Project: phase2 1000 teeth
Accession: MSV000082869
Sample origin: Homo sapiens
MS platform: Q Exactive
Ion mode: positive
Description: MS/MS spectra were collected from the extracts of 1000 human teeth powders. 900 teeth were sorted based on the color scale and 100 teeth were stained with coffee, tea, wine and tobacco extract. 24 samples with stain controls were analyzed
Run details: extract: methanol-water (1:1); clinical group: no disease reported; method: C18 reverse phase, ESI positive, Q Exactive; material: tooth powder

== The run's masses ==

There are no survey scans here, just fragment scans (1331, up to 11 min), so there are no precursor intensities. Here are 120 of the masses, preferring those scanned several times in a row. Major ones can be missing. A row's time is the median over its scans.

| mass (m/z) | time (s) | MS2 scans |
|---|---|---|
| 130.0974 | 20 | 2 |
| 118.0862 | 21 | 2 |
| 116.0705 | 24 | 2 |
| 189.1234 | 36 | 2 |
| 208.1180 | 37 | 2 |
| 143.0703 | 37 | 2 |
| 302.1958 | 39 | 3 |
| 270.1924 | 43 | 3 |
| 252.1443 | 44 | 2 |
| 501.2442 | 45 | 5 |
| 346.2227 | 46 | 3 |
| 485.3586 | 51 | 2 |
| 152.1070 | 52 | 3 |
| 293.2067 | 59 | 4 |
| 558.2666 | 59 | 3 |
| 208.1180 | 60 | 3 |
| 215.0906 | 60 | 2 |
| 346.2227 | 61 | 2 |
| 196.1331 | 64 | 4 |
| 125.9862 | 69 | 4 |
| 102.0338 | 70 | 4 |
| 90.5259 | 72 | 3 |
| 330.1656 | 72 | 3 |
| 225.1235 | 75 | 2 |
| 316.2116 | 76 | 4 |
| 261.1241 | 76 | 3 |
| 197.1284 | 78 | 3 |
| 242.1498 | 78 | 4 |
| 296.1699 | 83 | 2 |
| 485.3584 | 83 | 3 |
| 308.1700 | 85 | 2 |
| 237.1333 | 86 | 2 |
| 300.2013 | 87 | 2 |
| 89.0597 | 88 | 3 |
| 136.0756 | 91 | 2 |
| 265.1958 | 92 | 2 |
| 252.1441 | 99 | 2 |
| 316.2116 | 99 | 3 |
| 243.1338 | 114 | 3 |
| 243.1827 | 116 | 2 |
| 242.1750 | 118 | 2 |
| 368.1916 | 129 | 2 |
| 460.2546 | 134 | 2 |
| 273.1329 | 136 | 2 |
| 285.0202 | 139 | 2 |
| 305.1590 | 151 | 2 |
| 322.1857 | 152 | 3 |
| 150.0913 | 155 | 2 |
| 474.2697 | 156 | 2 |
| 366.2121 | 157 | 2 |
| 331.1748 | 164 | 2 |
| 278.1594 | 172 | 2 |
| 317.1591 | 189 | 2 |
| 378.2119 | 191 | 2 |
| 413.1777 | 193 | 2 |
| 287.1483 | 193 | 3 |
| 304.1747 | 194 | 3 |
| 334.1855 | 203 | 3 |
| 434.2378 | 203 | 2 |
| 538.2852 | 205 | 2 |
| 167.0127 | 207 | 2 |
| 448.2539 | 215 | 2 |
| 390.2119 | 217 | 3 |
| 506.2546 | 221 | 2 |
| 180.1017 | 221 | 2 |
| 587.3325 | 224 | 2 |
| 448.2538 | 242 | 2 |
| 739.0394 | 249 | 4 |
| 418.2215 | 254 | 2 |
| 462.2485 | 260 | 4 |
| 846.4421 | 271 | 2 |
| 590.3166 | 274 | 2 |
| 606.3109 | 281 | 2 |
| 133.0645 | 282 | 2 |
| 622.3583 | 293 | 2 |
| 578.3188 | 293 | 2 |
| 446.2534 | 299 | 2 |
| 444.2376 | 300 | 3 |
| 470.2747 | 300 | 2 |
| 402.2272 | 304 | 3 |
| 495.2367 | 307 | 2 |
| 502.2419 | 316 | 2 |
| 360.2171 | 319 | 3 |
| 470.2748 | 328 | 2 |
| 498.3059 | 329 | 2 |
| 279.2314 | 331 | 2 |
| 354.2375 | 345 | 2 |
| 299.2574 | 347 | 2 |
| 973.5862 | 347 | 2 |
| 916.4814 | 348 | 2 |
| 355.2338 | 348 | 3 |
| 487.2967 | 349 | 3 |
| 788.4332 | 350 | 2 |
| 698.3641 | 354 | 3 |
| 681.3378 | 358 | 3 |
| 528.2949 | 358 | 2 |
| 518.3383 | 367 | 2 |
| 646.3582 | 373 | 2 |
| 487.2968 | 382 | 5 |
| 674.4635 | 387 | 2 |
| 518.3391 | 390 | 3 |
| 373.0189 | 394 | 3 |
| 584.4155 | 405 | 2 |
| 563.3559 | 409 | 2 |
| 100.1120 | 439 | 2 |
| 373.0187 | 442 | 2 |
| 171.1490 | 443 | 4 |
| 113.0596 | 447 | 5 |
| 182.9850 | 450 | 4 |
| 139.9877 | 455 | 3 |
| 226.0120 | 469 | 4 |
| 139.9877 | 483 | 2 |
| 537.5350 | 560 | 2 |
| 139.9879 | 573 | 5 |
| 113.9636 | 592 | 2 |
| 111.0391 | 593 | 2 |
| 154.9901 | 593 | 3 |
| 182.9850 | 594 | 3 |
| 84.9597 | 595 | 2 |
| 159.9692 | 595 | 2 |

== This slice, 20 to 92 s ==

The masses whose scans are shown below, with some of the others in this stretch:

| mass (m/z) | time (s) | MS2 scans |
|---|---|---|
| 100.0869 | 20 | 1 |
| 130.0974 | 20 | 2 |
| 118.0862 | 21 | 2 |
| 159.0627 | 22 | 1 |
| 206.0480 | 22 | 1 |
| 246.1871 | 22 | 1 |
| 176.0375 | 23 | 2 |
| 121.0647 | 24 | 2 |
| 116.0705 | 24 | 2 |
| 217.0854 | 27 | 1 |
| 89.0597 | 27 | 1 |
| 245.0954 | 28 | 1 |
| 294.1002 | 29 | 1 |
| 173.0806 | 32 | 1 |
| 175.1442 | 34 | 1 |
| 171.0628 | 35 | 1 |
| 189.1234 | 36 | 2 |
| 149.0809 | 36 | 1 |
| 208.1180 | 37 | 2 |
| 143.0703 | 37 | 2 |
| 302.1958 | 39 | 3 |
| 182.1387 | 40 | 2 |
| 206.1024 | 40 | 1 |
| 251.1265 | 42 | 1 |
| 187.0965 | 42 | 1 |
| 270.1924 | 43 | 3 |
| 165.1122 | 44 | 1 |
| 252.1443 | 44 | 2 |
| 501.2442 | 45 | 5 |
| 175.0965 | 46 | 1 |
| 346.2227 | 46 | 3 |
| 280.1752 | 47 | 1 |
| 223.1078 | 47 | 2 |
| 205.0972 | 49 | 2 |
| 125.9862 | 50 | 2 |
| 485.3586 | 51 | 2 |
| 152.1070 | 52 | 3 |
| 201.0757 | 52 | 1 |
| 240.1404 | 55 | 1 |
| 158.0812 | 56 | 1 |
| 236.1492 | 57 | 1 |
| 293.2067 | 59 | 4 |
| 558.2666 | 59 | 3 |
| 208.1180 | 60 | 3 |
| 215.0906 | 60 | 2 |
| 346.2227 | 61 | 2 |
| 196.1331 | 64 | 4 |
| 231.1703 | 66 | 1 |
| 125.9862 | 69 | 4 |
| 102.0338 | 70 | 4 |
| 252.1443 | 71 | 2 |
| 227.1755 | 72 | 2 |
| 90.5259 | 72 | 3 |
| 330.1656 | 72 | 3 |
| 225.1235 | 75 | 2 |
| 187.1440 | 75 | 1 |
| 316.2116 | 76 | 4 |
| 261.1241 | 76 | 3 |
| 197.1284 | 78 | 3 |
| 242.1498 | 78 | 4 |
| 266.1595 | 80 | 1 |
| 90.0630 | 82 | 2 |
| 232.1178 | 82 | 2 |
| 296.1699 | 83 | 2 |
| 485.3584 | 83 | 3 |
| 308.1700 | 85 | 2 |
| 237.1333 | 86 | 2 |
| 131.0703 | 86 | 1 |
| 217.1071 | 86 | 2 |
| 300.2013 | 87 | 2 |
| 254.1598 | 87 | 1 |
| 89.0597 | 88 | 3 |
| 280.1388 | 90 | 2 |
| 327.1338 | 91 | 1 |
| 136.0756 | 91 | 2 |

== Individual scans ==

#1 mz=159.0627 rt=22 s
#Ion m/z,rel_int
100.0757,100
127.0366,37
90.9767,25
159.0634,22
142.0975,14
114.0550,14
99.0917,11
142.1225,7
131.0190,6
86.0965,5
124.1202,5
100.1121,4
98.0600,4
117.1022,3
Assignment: Precursor loses CH4O to 127.0366. Low-mass fragments fit 114.0550 C5H8NO2+.

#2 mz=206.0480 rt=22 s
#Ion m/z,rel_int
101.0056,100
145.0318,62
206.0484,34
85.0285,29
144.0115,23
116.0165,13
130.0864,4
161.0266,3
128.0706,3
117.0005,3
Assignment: Tentative composition C7H12NO4S+. Confidence 0.82.
Peak formulas, by exact mass: 206.0484 C7H12NO4S+ (precursor); 145.0318 C6H9O2S+; 144.0115 C5H6NO2S+; 116.0165 C4H6NOS+; 101.0056 C4H5OS+; 85.0285 C4H5O2+

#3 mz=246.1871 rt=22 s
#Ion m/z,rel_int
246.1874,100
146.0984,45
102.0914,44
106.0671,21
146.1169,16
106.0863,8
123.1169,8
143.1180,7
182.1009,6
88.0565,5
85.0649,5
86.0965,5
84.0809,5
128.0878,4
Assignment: Low-mass fragments fit 123.1169 C9H15+, 102.0914 C5H12NO+, 86.0965 C5H12N+, 85.0649 C5H9O+, 84.0809 C5H10N+.

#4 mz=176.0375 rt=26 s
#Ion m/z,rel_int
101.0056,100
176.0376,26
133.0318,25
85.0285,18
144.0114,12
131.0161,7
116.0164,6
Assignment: Composition C6H10NO3S+; not identified further. Confidence 0.97.
Peak formulas, by exact mass: 176.0376 C6H10NO3S+ (precursor); 144.0114 C5H6NO2S+; 133.0318 C5H9O2S+; 131.0161 C5H7O2S+; 116.0164 C4H6NOS+; 101.0056 C4H5OS+; 85.0285 C4H5O2+

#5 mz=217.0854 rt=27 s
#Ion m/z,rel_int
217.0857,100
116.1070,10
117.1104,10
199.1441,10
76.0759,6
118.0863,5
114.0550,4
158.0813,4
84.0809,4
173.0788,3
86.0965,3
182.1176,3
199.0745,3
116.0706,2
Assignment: Precursor loses H2O to 199.0745. Low-mass fragments fit 86.0965 C5H12N+, 84.0809 C5H10N+, 76.0759 C3H10NO+. Commonly read as 86.0965 (leucine or isoleucine immonium), 84.0809 (lysine or pipecolate immonium), though other structures fit.

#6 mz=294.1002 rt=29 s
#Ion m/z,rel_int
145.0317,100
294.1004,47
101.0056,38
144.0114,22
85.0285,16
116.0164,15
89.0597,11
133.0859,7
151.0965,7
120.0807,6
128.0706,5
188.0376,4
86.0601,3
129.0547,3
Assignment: Ranked ion formulas (unconfirmed): C11H20NO6S+, score 0.86. The first would be C11H19NO6S as [M+H]+. If C11H20NO6S+: peaks explained: 151.0965 C6H15O4+, 145.0317 C6H9O2S+, 144.0114 C5H6NO2S+, 133.0859 C6H13O3+, 128.0706 C6H10NO2+, 120.0807 C8H10N+, 116.0164 C4H6NOS+, 101.0056 C4H5OS+, 89.0597 C4H9O2+, 85.0285 C4H5O2+.

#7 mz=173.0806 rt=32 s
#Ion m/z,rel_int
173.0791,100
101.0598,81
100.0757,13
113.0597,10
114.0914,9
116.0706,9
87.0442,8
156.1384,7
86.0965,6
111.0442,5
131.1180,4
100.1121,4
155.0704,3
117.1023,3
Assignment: Precursor loses C2H4O2 to 113.0597. Low-mass fragments fit 116.0706 C5H10NO2+, 113.0597 C6H9O2+, 111.0442 C6H7O2+, 101.0598 C5H9O2+, 100.0757 C5H10NO+, 87.0442 C4H7O2+.

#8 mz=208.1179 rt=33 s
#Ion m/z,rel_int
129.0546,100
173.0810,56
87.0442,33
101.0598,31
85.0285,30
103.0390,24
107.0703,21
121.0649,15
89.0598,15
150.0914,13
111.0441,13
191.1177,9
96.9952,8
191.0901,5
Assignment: C8H18NO5+; most likely C8H14O5 as [M+NH4]+. No structure assigned. Confidence 0.97.
Candidates for C8H14O5 [M+NH4]+, with the chance of each: 2-(2-hydroxyethoxy)ethyl 3-oxobutanoate, CC(=O)CC(=O)OCCOCCO 0.18; other 0.82
Peak formulas, by exact mass: 173.0810 C8H13O4+; 129.0546 C6H9O3+; 111.0441 C6H7O2+; 107.0703 C4H11O3+; 103.0390 C4H7O3+; 101.0598 C5H9O2+; 89.0598 C4H9O2+; 87.0442 C4H7O2+; 85.0285 C4H5O2+

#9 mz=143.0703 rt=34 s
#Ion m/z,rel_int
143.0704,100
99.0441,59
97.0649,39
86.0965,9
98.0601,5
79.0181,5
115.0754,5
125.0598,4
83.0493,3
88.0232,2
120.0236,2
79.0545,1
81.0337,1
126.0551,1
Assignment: The ion is best explained as C7H11O3+.
Peak formulas, by exact mass: 143.0704 C7H11O3+ (precursor); 125.0598 C7H9O2+; 115.0754 C6H11O2+; 99.0441 C5H7O2+; 97.0649 C6H9O+; 83.0493 C5H7O+; 79.0181 C5H3O+

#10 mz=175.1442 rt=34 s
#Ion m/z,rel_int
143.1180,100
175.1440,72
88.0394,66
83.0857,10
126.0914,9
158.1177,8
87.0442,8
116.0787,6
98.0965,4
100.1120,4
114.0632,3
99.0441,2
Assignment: C8H19N2O2+; most likely C8H18N2O2 as [M+H]+. No structure assigned. Confidence 0.95. Likely class: Carboxylic acids and derivatives.
Candidates for C8H18N2O2 [M+H]+, with the chance of each: methyl N-(6-aminohexyl)carbamate, COC(=O)NCCCCCCN 0.36; other 0.64
Peak formulas, by exact mass: 175.1440 C8H19N2O2+ (precursor); 158.1177 C8H16NO2+; 143.1180 C7H15N2O+; 126.0914 C7H12NO+; 88.0394 C3H6NO2+; 87.0442 C4H7O2+; 83.0857 C6H11+

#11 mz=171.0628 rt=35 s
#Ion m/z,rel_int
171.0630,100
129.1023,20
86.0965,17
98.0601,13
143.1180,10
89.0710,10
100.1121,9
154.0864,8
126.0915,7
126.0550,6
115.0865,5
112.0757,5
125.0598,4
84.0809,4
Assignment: Low-mass fragments fit 126.0550 C6H8NO2+, 98.0601 C5H8NO+, 89.0710 C3H9N2O+.

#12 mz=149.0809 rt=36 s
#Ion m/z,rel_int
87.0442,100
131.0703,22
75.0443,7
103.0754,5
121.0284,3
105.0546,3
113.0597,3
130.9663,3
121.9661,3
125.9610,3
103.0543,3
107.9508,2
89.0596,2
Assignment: C6H13O4+; most likely C6H12O4 as [M+H]+. No structure assigned. Confidence 0.87.
Candidates for C6H12O4 [M+H]+, with the chance of each: Abequose, CC1OC(O)C(O)CC1O 0.32; beta-Olivopyranose, CC1OC(O)CC(O)C1O 0.05; other 0.63
Peak formulas, by exact mass: 131.0703 C6H11O3+; 103.0754 C5H11O2+; 87.0442 C4H7O2+; 75.0443 C3H7O2+

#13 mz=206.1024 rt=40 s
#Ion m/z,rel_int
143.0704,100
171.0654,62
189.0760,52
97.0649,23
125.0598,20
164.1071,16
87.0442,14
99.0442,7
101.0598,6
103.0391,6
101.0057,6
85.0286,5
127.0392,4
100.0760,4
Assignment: C8H16NO5+; most likely C8H12O5 as [M+NH4]+. No structure assigned. Confidence 0.94.
Peak formulas, by exact mass: 189.0760 C8H13O5+; 171.0654 C8H11O4+; 143.0704 C7H11O3+; 127.0392 C6H7O3+; 125.0598 C7H9O2+; 103.0391 C4H7O3+; 101.0598 C5H9O2+; 99.0442 C5H7O2+; 97.0649 C6H9O+; 87.0442 C4H7O2+; 85.0286 C4H5O2+

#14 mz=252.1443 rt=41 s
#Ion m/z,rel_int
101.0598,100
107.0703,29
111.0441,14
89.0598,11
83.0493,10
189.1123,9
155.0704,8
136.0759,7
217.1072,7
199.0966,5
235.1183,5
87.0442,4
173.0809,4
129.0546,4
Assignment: C10H22NO6+; most likely C10H18O6 as [M+NH4]+. No structure assigned. Confidence 0.99.
Candidates for C10H18O6 [M+NH4]+, with the chance of each: 6-[2-(2-hydroxyethoxy)ethoxy]-6-oxohexanoic acid, O=C(O)CCCCC(=O)OCCOCCO 0.23; other 0.77
Peak formulas, by exact mass: 235.1183 C10H19O6+; 217.1072 C10H17O5+; 199.0966 C10H15O4+; 189.1123 C9H17O4+; 155.0704 C8H11O3+; 111.0441 C6H7O2+; 107.0703 C4H11O3+; 101.0598 C5H9O2+; 89.0598 C4H9O2+; 87.0442 C4H7O2+; 83.0493 C5H7O+

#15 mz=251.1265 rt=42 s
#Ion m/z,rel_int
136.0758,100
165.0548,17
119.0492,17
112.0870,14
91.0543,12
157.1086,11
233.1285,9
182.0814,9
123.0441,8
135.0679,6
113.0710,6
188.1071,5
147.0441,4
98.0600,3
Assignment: Low-mass fragments fit 123.0441 C7H7O2+, 113.0710 C5H9N2O+, 112.0870 C5H10N3+, 91.0543 C7H7+.

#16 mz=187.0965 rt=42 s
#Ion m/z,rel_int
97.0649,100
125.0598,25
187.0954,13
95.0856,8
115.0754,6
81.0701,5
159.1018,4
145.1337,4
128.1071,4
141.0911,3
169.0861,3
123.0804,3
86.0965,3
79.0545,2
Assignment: Composition C9H15O4+; not identified further. Confidence 1.00.
Peak formulas, by exact mass: 187.0954 C9H15O4+ (precursor); 159.1018 C8H15O3+; 125.0598 C7H9O2+; 115.0754 C6H11O2+; 97.0649 C6H9O+; 95.0856 C7H11+; 81.0701 C6H9+

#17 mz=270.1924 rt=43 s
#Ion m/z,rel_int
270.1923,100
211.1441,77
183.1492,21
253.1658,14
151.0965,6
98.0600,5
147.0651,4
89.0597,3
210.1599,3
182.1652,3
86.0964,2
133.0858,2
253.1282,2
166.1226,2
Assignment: C12H24N5O2+; most likely C12H23N5O2 as [M+H]+. No structure assigned. Confidence 0.99. Likely class: Carboxylic acids and derivatives.
Candidates for C12H23N5O2 [M+H]+, with the chance of each: cyclo(L-Leu-Arg), CC(C)CC1NC(=O)C(CCCNC(=N)N)NC1=O 0.45; CCC(C)C1NC(=O)C(CCCNC(=N)N)NC1=O (in silico) 0.07; other 0.48
Peak formulas, by exact mass: 270.1923 C12H24N5O2+ (precursor); 253.1658 C12H21N4O2+; 211.1441 C11H19N2O2+; 210.1599 C11H20N3O+; 183.1492 C10H19N2O+; 98.0600 C5H8NO+

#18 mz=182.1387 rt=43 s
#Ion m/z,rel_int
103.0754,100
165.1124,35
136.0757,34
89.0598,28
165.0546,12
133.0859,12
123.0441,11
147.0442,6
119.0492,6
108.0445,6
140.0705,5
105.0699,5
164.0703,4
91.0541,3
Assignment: Composition C7H20NO4+; not identified further. This ion alone may not settle the call. Confidence 0.97.
Peak formulas, by exact mass: 165.1124 C7H17O4+; 133.0859 C6H13O3+; 103.0754 C5H11O2+; 89.0598 C4H9O2+

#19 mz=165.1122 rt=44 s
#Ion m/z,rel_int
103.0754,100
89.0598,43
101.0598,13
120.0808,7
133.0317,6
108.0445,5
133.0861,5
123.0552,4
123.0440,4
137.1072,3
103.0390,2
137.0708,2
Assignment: [M+H]+ of C7H16O4, probably Triethylene glycol monomethyl ether, COCCOCCOCCO. Confidence 0.85. Likely class: Organooxygen compounds.
Candidates for C7H16O4 [M+H]+, with the chance of each: Triethylene glycol monomethyl ether, COCCOCCOCCO 0.85; other 0.15
Peak formulas, by exact mass: 133.0861 C6H13O3+; 103.0754 C5H11O2+ from *CCOCCOC; 101.0598 C5H9O2+; 89.0598 C4H9O2+

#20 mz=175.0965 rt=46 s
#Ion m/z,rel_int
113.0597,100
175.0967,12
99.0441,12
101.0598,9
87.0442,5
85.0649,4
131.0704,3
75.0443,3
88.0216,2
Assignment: C8H15O4+; most likely C8H14O4 as [M+H]+. No structure assigned. Confidence 0.93.
Candidates for C8H14O4 [M+H]+, with the chance of each: 2-(2-hydroxyethoxy)ethyl (E)-but-2-enoate, CC=CC(=O)OCCOCCO 0.14; 2-(2-hydroxyethoxy)ethyl 2-methylprop-2-enoate, C=C(C)C(=O)OCCOCCO 0.11; 2-[4-(2-hydroxyethoxy)but-2-ynoxy]ethanol, OCCOCC#CCOCCO 0.04; O=C(OCCOCCO)C1CC1 (in silico) 0.03; other 0.68
Peak formulas, by exact mass: 175.0967 C8H15O4+ (precursor); 113.0597 C6H9O2+; 101.0598 C5H9O2+; 99.0441 C5H7O2+; 87.0442 C4H7O2+; 85.0649 C5H9O+

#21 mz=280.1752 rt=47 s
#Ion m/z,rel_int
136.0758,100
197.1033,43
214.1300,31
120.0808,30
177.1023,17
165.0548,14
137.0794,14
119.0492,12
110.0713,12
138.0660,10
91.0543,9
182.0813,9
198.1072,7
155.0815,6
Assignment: Tentative composition C12H26NO6+. This scan alone may not settle the call. Confidence 0.75.
Peak formulas, by exact mass: 182.0813 C9H12NO3+; 119.0492 C8H7O+; 91.0543 C7H7+

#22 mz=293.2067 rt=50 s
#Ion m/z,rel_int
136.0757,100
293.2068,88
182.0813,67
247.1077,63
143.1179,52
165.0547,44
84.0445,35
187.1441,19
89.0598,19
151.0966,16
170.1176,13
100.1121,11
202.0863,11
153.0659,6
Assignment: Low-mass fragments fit 151.0966 C6H15O4+, 143.1179 C7H15N2O+, 100.1121 C6H14N+, 89.0598 C4H9O2+, 84.0445 C4H6NO+. Commonly read as 89.0598 (polyethylene glycol unit), 84.0445 (glutamate or glutamine fragment), though other structures fit.

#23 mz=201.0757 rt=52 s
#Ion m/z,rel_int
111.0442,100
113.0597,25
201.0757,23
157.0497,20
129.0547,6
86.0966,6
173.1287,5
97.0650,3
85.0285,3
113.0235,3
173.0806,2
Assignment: Composition C9H13O5+; not identified further. Confidence 1.00.
Peak formulas, by exact mass: 201.0757 C9H13O5+ (precursor); 157.0497 C7H9O4+; 129.0547 C6H9O3+; 113.0597 C6H9O2+; 111.0442 C6H7O2+

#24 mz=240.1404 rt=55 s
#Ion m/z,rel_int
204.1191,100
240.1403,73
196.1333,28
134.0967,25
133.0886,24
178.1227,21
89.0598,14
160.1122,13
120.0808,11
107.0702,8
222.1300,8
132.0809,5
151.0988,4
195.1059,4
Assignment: Precursor loses 2 H2O to 204.1191. Low-mass fragments fit 134.0967 C9H12N+, 120.0808 C8H10N+.

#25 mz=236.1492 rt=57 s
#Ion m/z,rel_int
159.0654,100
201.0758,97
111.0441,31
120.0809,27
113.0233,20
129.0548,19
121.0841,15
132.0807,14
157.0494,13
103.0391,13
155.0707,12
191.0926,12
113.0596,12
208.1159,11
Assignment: Tentative composition C10H22NO5+. Confidence 0.58.
Peak formulas, by exact mass: 159.0654 C7H11O4+; 155.0707 C8H11O3+; 129.0548 C6H9O3+; 113.0596 C6H9O2+; 113.0233 C5H5O3+; 111.0441 C6H7O2+; 103.0391 C4H7O3+

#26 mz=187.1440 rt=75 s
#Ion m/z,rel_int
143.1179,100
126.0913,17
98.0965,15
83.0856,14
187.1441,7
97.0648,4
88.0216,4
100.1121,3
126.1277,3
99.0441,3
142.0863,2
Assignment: C9H19N2O2+; most likely C9H18N2O2 as [M+H]+. No structure assigned. Confidence 0.72.
Candidates for C9H18N2O2 [M+H]+, with the chance of each: CC(=O)C(=O)NCCCCCCN (in silico) 0.07; C=COC(=O)NCCCCCCN (in silico) 0.05; other 0.88
Peak formulas, by exact mass: 187.1441 C9H19N2O2+ (precursor); 143.1179 C7H15N2O+; 126.0913 C7H12NO+; 98.0965 C6H12N+; 97.0648 C6H9O+; 83.0856 C6H11+

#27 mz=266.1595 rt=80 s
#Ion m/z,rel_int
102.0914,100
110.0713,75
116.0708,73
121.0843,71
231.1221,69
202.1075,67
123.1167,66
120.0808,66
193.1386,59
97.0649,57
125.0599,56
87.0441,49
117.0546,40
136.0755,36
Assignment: Composition C11H24NO6+; not identified further. This scan alone may not settle the call. Confidence 0.91.
Peak formulas, by exact mass: 231.1221 C11H19O5+; 202.1075 C9H16NO4+; 125.0599 C7H9O2+; 123.1167 C9H15+; 117.0546 C5H9O3+; 97.0649 C6H9O+; 87.0441 C4H7O2+

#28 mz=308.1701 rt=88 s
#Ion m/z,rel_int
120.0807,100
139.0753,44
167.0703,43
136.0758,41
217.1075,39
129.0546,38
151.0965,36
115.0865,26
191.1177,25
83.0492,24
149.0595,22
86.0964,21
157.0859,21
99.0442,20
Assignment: Tentative composition C13H26NO7+. Confidence 0.61.
Peak formulas, by exact mass: 217.1075 C10H17O5+; 167.0703 C9H11O3+; 157.0859 C8H13O3+; 151.0965 C6H15O4+; 149.0595 C9H9O2+; 139.0753 C8H11O2+; 129.0546 C6H9O3+; 99.0442 C5H7O2+; 83.0492 C5H7O+

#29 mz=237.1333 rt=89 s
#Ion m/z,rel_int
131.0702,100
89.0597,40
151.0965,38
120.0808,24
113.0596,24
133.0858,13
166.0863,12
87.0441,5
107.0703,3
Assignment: Ranked ion formulas (unconfirmed): C10H21O6+, score 0.72. The first would be C10H20O6 as [M+H]+. If C10H21O6+: assigned ions: 151.0965 C6H15O4+, 133.0858 C6H13O3+, 131.0702 C6H11O3+, 113.0596 C6H9O2+, 89.0597 C4H9O2+, 87.0441 C4H7O2+.

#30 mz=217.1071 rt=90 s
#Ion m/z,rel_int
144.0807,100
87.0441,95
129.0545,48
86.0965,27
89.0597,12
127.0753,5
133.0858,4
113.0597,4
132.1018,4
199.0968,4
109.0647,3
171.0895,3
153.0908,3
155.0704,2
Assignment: Low-mass fragments fit 144.0807 C10H10N+, 129.0545 C6H9O3+, 127.0753 C7H11O2+, 89.0597 C4H9O2+, 87.0441 C4H7O2+, 86.0965 C5H12N+. Commonly read as 86.0965 (leucine or isoleucine immonium), though other structures fit.

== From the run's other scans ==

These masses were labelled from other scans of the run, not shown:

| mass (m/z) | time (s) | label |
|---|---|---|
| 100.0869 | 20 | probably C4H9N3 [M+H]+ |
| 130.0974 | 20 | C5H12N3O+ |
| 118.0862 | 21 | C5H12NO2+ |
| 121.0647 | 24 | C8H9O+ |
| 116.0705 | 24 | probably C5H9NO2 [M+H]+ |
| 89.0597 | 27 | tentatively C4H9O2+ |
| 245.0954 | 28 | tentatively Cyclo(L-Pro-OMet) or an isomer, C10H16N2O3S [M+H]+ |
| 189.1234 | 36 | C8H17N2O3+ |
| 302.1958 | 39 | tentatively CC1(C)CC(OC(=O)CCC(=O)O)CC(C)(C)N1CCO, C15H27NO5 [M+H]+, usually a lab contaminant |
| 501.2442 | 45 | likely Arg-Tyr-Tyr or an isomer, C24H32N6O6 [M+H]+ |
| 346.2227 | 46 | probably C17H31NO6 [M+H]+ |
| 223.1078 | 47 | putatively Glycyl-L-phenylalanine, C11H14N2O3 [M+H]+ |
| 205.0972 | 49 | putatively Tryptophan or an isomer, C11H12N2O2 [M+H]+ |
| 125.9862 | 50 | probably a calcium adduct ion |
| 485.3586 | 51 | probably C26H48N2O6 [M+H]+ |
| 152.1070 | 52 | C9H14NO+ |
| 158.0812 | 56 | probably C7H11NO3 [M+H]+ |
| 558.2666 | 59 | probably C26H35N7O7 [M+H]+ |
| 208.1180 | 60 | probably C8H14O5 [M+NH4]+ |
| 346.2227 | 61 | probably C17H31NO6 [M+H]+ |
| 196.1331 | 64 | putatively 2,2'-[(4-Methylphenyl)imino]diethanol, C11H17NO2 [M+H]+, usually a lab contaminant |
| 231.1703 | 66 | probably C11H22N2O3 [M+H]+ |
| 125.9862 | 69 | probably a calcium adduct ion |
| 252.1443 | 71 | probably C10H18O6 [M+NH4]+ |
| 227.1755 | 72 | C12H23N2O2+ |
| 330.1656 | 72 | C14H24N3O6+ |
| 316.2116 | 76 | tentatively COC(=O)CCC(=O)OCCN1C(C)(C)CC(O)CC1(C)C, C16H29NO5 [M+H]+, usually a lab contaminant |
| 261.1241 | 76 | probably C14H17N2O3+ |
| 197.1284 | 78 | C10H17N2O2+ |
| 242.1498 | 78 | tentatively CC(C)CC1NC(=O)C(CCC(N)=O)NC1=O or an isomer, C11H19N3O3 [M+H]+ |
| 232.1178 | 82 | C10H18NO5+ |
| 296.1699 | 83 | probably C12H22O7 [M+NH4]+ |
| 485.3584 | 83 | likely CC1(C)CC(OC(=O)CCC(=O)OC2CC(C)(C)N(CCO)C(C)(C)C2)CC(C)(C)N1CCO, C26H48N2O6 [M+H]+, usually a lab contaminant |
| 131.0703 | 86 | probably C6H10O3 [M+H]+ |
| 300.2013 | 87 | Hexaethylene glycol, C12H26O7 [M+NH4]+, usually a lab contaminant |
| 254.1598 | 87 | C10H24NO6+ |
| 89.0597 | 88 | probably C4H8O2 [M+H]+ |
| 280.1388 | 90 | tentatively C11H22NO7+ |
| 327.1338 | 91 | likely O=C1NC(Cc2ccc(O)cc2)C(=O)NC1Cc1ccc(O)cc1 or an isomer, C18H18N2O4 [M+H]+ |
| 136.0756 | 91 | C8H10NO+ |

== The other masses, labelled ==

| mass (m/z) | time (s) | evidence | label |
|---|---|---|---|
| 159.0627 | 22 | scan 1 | unlabelled |
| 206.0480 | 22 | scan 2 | tentatively C7H12NO4S+ |
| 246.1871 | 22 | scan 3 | unlabelled |
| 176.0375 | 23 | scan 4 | C6H10NO3S+ |
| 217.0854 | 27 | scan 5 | unlabelled |
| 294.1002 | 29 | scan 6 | unlabelled |
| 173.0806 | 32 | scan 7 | unlabelled |
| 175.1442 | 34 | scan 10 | probably C8H18N2O2 [M+H]+ |
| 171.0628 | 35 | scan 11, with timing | probably [M+Na]+ of the molecule that gives 149.0809 (C6H12O4) |
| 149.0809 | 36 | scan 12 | probably C6H12O4 [M+H]+ |
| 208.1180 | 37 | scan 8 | probably C8H14O5 [M+NH4]+ |
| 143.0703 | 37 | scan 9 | C7H11O3+ |
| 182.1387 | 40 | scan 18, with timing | probably [M+NH4]+ of the molecule that gives 165.1122 (likely Triethylene glycol monomethyl ether), usually a lab contaminant |
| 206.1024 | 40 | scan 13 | probably C8H12O5 [M+NH4]+ |
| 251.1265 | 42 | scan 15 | unlabelled |
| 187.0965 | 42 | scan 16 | C9H15O4+ |
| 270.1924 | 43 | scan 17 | probably C12H23N5O2 [M+H]+ |
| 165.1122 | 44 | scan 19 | likely Triethylene glycol monomethyl ether, C7H16O4 [M+H]+, usually a lab contaminant |
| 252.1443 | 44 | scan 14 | probably C10H18O6 [M+NH4]+ |
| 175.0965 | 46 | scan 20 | probably C8H14O4 [M+H]+ |
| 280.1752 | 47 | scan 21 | tentatively C12H26NO6+ |
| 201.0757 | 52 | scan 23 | C9H13O5+ |
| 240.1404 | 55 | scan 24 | unlabelled |
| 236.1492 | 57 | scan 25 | tentatively C10H22NO5+ |
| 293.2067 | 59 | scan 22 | unlabelled |
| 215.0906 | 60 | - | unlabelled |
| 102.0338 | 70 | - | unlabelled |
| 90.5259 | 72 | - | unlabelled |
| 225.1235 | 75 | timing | probably [M+H-NH3]+ of the molecule that gives 242.1498 (tentatively CC(C)CC1NC(=O)C(CCC(N)=O)NC1=O or an isomer) |
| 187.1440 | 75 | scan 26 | probably C9H18N2O2 [M+H]+ |
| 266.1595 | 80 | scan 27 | probably C11H24NO6+ |
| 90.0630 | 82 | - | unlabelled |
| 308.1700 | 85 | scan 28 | tentatively C13H26NO7+ |
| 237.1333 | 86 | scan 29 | unlabelled |
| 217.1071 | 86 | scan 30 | unlabelled |

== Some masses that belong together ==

- At 36 s, 2 masses probably come from one molecule, C6H12O4: 149.0809 [M+H]+ and 171.0628 [M+Na]+.
- At 44 s, 2 masses probably come from one molecule, likely Triethylene glycol monomethyl ether (C7H16O4), usually a lab contaminant: 165.1122 [M+H]+ and 182.1387 [M+NH4]+.
- At 78 s, 2 masses probably come from one molecule, tentatively CC(C)CC1NC(=O)C(CCC(N)=O)NC1=O or an isomer (C11H19N3O3): 242.1498 [M+H]+ and 225.1235 [M+H-NH3]+.